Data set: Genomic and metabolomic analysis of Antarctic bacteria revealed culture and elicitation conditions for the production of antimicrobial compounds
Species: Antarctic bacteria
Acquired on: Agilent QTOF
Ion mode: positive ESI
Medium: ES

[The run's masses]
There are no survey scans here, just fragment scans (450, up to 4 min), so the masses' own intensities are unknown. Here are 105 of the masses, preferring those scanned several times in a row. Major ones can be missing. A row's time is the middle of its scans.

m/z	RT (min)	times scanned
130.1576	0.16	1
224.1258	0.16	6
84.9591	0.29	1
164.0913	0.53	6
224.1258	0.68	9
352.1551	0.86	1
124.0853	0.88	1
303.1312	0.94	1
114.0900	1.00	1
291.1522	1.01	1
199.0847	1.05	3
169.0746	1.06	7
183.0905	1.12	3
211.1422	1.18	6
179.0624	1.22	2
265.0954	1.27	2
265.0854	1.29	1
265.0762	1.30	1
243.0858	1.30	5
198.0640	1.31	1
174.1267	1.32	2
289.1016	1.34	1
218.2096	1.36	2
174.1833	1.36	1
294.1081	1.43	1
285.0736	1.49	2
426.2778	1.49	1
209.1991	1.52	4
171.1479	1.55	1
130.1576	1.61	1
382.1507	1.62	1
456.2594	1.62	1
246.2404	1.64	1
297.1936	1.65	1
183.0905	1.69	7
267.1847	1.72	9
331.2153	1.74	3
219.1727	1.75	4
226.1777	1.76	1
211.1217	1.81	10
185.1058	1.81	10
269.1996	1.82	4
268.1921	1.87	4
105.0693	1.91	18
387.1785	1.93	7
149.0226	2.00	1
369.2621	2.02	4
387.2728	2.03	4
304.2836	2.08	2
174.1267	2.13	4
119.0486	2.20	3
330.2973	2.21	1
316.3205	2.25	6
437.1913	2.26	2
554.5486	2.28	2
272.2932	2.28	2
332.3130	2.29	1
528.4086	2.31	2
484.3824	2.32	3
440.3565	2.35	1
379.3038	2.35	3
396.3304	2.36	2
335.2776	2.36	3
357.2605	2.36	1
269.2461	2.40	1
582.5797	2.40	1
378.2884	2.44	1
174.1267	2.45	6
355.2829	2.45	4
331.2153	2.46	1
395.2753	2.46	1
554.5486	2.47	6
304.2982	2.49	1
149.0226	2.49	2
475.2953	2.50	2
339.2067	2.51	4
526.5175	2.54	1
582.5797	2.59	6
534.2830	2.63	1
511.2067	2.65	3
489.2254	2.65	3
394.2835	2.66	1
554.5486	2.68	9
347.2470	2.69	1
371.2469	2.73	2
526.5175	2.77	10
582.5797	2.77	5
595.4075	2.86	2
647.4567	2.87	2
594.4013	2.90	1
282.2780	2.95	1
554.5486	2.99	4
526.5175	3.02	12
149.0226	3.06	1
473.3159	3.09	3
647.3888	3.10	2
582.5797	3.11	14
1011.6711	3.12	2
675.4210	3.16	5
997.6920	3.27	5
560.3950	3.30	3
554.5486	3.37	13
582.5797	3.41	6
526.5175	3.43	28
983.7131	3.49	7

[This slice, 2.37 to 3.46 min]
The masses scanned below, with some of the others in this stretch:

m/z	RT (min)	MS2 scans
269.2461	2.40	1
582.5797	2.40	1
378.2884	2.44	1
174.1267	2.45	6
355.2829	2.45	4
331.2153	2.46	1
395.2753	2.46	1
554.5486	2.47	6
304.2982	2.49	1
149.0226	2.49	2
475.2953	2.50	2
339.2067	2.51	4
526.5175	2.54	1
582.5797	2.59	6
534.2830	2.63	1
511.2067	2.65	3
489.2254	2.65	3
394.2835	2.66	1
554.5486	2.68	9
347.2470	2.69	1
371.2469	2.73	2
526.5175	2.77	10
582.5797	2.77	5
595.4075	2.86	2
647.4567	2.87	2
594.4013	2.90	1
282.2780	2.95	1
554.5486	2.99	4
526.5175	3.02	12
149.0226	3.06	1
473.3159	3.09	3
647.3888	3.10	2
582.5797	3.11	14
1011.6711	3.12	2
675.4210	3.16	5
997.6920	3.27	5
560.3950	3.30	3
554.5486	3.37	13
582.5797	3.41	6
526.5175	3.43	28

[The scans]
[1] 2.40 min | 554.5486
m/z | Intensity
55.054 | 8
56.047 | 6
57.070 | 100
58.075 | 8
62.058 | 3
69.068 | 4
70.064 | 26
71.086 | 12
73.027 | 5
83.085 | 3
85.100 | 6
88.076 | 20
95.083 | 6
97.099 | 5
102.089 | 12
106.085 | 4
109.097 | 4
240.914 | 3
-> Tentative composition C35H72NO3+. (p = 0.88).
Annotated peaks: 55.054 C4H7+; 57.070 C4H9+; 69.068 C5H9+; 71.086 C5H11+; 73.027 C3H5O2+; 85.100 C6H13+

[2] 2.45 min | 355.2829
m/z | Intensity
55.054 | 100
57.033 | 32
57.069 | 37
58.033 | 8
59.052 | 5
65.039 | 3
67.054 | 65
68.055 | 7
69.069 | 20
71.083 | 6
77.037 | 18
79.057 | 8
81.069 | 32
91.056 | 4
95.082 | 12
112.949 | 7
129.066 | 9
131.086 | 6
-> Ion C21H39O4+, likely [M+H]+ of C21H38O4; structure open. (p = 0.70).
Annotated peaks: 55.054 C4H7+; 57.033 C3H5O+; 57.069 C4H9+; 67.054 C5H7+; 69.069 C5H9+; 81.069 C6H9+; 131.086 C10H11+

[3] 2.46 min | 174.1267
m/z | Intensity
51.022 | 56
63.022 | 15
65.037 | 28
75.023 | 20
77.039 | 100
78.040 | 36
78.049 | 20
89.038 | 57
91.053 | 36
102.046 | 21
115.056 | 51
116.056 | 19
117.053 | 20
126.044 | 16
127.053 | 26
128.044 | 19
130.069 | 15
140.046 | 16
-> The ion is C12H16N+. A better scan would help confirm this. (p = 0.97).
Annotated peaks: 51.022 C4H3+; 63.022 C5H3+; 65.037 C5H5+; 77.039 C6H5+ loss of C6H11N; 89.038 C7H5+ loss of C5H11N; 91.053 C7H7+ loss of C5H9N

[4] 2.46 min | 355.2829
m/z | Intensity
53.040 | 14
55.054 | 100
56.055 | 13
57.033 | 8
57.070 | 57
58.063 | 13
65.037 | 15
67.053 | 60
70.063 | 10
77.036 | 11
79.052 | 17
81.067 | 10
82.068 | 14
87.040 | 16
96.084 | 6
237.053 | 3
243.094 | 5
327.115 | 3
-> Low-mass fragments fit 58.063 C3H8N+, 57.070 C4H9+, 57.033 C3H5O+, 55.054 C4H7+.

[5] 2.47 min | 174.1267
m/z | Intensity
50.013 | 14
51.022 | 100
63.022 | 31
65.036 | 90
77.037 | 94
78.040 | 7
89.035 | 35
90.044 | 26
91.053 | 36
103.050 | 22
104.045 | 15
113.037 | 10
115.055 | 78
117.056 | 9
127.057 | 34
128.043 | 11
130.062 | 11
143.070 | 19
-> The ion is C12H16N+. A better scan would help confirm this. (p = 0.97).
Annotated peaks: 51.022 C4H3+; 63.022 C5H3+; 77.037 C6H5+ loss of C6H11N; 91.053 C7H7+ loss of C5H9N; 115.055 C9H7+ loss of C3H9N

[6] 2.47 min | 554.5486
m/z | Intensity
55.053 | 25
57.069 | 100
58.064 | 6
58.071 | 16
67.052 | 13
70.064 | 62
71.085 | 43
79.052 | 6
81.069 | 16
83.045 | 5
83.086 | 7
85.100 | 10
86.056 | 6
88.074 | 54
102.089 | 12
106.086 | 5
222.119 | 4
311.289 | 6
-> Tentative composition C35H72NO3+. (p = 0.88).
Annotated peaks: 55.053 C4H7+; 57.069 C4H9+; 67.052 C5H7+; 71.085 C5H11+; 81.069 C6H9+; 83.086 C6H11+; 85.100 C6H13+

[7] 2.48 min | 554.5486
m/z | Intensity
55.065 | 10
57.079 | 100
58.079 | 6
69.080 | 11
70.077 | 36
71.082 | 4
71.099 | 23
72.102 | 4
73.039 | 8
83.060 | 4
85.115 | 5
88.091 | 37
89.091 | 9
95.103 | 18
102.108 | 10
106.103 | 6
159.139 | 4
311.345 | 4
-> Tentative composition C35H72NO3+. A better scan would help confirm this. Much of the strong signal is not assigned to this ion.

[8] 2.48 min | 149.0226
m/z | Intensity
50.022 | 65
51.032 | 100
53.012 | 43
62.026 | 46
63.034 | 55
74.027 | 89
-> Tentative composition C8H5O3+. Much of the strong signal is not assigned to this ion.

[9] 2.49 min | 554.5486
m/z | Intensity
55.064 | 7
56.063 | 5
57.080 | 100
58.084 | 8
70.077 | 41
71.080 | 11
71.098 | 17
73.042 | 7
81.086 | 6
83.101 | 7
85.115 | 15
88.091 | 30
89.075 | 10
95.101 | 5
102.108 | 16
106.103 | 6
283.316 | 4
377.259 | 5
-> Tentative composition C35H72NO3+. A better scan would help confirm this. Much of the strong signal is not assigned to this ion.

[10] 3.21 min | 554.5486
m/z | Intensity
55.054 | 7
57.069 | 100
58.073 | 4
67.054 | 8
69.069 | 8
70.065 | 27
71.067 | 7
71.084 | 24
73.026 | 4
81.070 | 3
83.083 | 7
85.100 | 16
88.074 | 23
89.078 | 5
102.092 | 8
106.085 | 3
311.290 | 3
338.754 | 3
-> Tentative composition C35H72NO3+. (p = 0.88).
Annotated peaks: 55.054 C4H7+; 57.069 C4H9+; 67.054 C5H7+; 69.069 C5H9+; 71.084 C5H11+; 85.100 C6H13+

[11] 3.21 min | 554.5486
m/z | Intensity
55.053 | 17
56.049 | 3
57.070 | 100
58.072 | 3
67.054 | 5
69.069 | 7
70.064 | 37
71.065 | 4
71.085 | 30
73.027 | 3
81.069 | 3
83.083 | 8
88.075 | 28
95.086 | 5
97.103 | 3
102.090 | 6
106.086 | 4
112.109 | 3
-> Tentative composition C35H72NO3+. (p = 0.88).
Annotated peaks: 55.053 C4H7+; 57.070 C4H9+; 67.054 C5H7+; 69.069 C5H9+; 71.085 C5H11+; 95.086 C7H11+

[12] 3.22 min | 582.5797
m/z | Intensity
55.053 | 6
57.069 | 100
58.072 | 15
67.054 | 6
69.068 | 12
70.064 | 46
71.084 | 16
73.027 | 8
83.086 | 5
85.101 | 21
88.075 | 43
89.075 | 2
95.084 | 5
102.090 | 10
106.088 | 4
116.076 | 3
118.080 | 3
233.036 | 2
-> Tentative formulas, best first: C37H76NO3+ 0.79. Top candidate: [M+H]+ of C37H75NO3. If C37H76NO3+: assigned product ions: 102.090 C5H12NO+, 95.084 C7H11+, 88.075 C4H10NO+, 85.101 C6H13+, 83.086 C6H11+, 73.027 C3H5O2+, 71.084 C5H11+, 70.064 C4H8N+, 69.068 C5H9+, 67.054 C5H7+, 57.069 C4H9+, 55.053 C4H7+.

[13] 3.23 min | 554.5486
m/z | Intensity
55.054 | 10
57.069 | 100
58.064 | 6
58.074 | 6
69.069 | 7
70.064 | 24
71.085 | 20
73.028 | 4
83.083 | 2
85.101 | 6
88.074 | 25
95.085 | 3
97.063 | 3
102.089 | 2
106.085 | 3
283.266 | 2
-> Tentative composition C35H72NO3+. (p = 0.88).
Annotated peaks: 55.054 C4H7+; 57.069 C4H9+; 69.069 C5H9+; 71.085 C5H11+; 73.028 C3H5O2+; 85.101 C6H13+

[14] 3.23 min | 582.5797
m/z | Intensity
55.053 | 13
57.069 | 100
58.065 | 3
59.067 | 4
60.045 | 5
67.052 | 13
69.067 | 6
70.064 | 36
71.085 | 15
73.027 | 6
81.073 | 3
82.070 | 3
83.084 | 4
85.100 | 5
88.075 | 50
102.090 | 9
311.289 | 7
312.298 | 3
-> Tentative formulas, best first: C37H76NO3+ 0.78. Top candidate: [M+H]+ of C37H75NO3. If C37H76NO3+: assigned product ions: 102.090 C5H12NO+, 88.075 C4H10NO+, 85.100 C6H13+, 73.027 C3H5O2+, 71.085 C5H11+, 70.064 C4H8N+, 60.045 C2H6NO+, 57.069 C4H9+, 55.053 C4H7+.

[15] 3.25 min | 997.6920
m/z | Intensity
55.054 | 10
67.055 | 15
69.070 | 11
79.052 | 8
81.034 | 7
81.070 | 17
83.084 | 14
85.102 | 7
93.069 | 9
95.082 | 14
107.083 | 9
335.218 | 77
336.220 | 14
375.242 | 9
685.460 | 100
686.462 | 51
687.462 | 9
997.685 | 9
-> Tentative composition C57H98NaO12+.
Annotated peaks: 55.054 C4H7+; 67.055 C5H7+; 69.070 C5H9+; 81.034 C5H5O+; 81.070 C6H9+; 83.084 C6H11+; 85.102 C6H13+; 93.069 C7H9+; 997.685 C57H98NaO12+ (precursor)

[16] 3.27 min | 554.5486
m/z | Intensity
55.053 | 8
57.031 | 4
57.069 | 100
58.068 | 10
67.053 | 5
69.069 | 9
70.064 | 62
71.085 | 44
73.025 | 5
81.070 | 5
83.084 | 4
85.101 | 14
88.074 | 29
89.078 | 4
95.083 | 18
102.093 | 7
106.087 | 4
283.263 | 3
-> Tentative composition C35H72NO3+. (p = 0.88).
Annotated peaks: 55.053 C4H7+; 57.069 C4H9+; 67.053 C5H7+; 69.069 C5H9+; 71.085 C5H11+; 81.070 C6H9+; 83.084 C6H11+; 85.101 C6H13+

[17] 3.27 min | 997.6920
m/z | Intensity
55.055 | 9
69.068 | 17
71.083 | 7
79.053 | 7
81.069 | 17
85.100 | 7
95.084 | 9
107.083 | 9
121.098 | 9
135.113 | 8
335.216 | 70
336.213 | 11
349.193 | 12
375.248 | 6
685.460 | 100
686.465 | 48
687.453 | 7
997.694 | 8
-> Tentative composition C57H98NaO12+.
Annotated peaks: 55.055 C4H7+; 69.068 C5H9+; 81.069 C6H9+; 85.100 C6H13+; 335.216 C18H32NaO4+; 375.248 C21H36NaO4+; 997.694 C57H98NaO12+ (precursor)

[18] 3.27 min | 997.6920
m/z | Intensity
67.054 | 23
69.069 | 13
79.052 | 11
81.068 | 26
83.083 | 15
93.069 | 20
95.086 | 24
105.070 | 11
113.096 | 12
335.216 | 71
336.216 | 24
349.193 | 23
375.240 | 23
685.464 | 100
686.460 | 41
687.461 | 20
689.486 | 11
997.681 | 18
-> Ion C57H98NaO12+, likely [M+Na]+ of C57H98O12; structure open. (p = 0.71).
Annotated peaks: 67.054 C5H7+; 69.069 C5H9+; 93.069 C7H9+; 95.086 C7H11+; 105.070 C8H9+; 113.096 C7H13O+; 335.216 C18H32NaO4+; 375.240 C19H35O7+; 997.681 C57H98NaO12+ (precursor)

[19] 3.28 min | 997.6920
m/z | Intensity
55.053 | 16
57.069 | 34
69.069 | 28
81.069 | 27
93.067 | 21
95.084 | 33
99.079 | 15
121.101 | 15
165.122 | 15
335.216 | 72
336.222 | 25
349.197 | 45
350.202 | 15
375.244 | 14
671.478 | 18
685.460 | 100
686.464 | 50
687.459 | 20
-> Ion C57H98NaO12+, likely [M+Na]+ of C57H98O12; structure open. (p = 0.93). Class: Glycerolipids.
Annotated peaks: 55.053 C4H7+; 57.069 C4H9+; 69.069 C5H9+; 81.069 C6H9+; 99.079 C6H11O+; 121.101 C9H13+; 335.216 C18H32NaO4+

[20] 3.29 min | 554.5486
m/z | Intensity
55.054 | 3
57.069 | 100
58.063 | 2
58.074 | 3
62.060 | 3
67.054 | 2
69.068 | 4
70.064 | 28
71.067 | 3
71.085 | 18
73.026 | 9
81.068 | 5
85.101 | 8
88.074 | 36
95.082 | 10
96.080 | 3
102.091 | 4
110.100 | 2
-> Tentative composition C35H72NO3+. (p = 0.88).
Annotated peaks: 57.069 C4H9+; 71.085 C5H11+; 81.068 C6H9+; 85.101 C6H13+

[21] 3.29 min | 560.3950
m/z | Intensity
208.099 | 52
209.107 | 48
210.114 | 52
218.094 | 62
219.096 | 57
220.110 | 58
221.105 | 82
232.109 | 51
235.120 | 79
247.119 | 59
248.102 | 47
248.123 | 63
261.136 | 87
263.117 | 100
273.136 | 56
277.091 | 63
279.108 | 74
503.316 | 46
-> Unassigned.

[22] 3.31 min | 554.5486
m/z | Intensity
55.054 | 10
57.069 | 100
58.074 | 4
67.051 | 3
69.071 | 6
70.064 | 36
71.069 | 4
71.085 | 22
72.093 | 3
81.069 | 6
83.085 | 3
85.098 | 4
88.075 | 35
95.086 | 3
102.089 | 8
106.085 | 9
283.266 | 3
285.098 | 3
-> Tentative composition C35H72NO3+. (p = 0.88).
Annotated peaks: 55.054 C4H7+; 57.069 C4H9+; 69.071 C5H9+; 71.085 C5H11+; 81.069 C6H9+

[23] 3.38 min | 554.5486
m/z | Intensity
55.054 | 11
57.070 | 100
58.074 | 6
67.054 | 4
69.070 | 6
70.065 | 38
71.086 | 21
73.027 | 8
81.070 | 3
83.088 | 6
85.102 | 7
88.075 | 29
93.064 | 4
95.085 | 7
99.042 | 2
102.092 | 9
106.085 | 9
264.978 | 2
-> Tentative composition C35H72NO3+. (p = 0.88).
Annotated peaks: 55.054 C4H7+; 57.070 C4H9+; 69.070 C5H9+; 71.086 C5H11+; 73.027 C3H5O2+; 85.102 C6H13+; 95.085 C7H11+

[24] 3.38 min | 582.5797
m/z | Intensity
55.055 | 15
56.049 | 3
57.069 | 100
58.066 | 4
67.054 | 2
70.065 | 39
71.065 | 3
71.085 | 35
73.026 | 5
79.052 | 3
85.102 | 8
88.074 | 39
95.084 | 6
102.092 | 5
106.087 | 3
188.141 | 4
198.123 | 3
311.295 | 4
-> Tentative formulas, best first: C37H76NO3+ 0.78. Top candidate: [M+H]+ of C37H75NO3. If C37H76NO3+: fragments: 102.092 C5H12NO+, 95.084 C7H11+, 88.074 C4H10NO+, 85.102 C6H13+, 71.085 C5H11+, 70.065 C4H8N+, 57.069 C4H9+, 55.055 C4H7+.

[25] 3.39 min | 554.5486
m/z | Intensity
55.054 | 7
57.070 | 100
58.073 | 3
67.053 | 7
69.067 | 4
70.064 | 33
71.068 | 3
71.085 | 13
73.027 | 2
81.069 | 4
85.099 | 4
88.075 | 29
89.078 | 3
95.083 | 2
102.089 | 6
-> Tentative composition C35H72NO3+. (p = 0.88).
Annotated peaks: 55.054 C4H7+; 57.070 C4H9+; 67.053 C5H7+; 71.085 C5H11+

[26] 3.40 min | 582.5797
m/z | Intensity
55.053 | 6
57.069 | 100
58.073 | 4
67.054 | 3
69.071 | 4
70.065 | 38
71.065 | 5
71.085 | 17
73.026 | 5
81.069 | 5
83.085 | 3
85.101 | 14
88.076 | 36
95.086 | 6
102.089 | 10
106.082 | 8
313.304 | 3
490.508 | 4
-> Tentative formulas, best first: C37H76NO3+ 0.67. Top candidate: [M+H]+ of C37H75NO3. If C37H76NO3+: fragments: 95.086 C7H11+, 88.076 C4H10NO+, 85.101 C6H13+, 81.069 C6H9+, 71.085 C5H11+, 70.065 C4H8N+, 57.069 C4H9+, 55.053 C4H7+.

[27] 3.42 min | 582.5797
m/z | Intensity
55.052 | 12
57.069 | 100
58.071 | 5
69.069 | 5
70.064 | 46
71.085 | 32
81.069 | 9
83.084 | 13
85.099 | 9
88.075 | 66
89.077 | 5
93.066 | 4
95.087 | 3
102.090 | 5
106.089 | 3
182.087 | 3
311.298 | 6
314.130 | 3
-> Tentative formulas, best first: C37H76NO3+ 0.80. Top candidate: [M+H]+ of C37H75NO3. If C37H76NO3+: assigned product ions: 102.090 C5H12NO+, 88.075 C4H10NO+, 85.099 C6H13+, 83.084 C6H11+, 81.069 C6H9+, 71.085 C5H11+, 70.064 C4H8N+, 69.069 C5H9+, 57.069 C4H9+, 55.052 C4H7+.

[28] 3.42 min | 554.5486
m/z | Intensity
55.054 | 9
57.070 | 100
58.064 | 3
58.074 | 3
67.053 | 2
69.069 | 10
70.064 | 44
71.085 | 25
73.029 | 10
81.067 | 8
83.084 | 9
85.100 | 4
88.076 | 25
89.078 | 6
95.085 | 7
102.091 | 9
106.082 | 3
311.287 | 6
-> Tentative composition C35H72NO3+. (p = 0.88).
Annotated peaks: 55.054 C4H7+; 57.070 C4H9+; 69.069 C5H9+; 71.085 C5H11+; 73.029 C3H5O2+; 83.084 C6H11+; 95.085 C7H11+

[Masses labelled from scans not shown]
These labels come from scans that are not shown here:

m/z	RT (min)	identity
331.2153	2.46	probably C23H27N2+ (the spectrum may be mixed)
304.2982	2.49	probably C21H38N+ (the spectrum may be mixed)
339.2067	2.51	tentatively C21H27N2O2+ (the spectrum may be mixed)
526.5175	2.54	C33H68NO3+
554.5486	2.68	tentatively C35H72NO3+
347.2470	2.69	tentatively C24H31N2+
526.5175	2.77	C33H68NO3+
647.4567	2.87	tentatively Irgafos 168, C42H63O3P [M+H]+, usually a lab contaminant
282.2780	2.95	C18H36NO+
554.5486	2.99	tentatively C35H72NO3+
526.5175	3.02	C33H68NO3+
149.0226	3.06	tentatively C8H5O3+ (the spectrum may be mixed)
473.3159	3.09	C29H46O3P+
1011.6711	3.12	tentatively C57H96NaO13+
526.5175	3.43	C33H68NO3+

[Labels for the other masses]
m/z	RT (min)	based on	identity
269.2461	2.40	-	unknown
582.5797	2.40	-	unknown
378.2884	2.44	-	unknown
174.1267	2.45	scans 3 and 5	probably C12H16N+
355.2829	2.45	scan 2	probably C21H38O4 [M+H]+
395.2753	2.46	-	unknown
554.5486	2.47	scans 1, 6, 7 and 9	tentatively C35H72NO3+
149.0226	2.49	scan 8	tentatively C8H5O3+ (the spectrum may be mixed)
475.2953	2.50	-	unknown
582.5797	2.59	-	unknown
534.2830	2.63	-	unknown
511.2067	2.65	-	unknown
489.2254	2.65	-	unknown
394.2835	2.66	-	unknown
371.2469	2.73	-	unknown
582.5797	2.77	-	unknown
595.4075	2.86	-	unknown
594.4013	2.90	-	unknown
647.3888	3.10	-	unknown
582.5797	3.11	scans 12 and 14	unknown
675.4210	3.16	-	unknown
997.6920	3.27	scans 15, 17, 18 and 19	probably C57H98O12 [M+Na]+
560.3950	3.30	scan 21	unknown
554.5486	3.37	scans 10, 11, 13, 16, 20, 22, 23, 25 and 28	tentatively C35H72NO3+
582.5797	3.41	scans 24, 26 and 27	unknown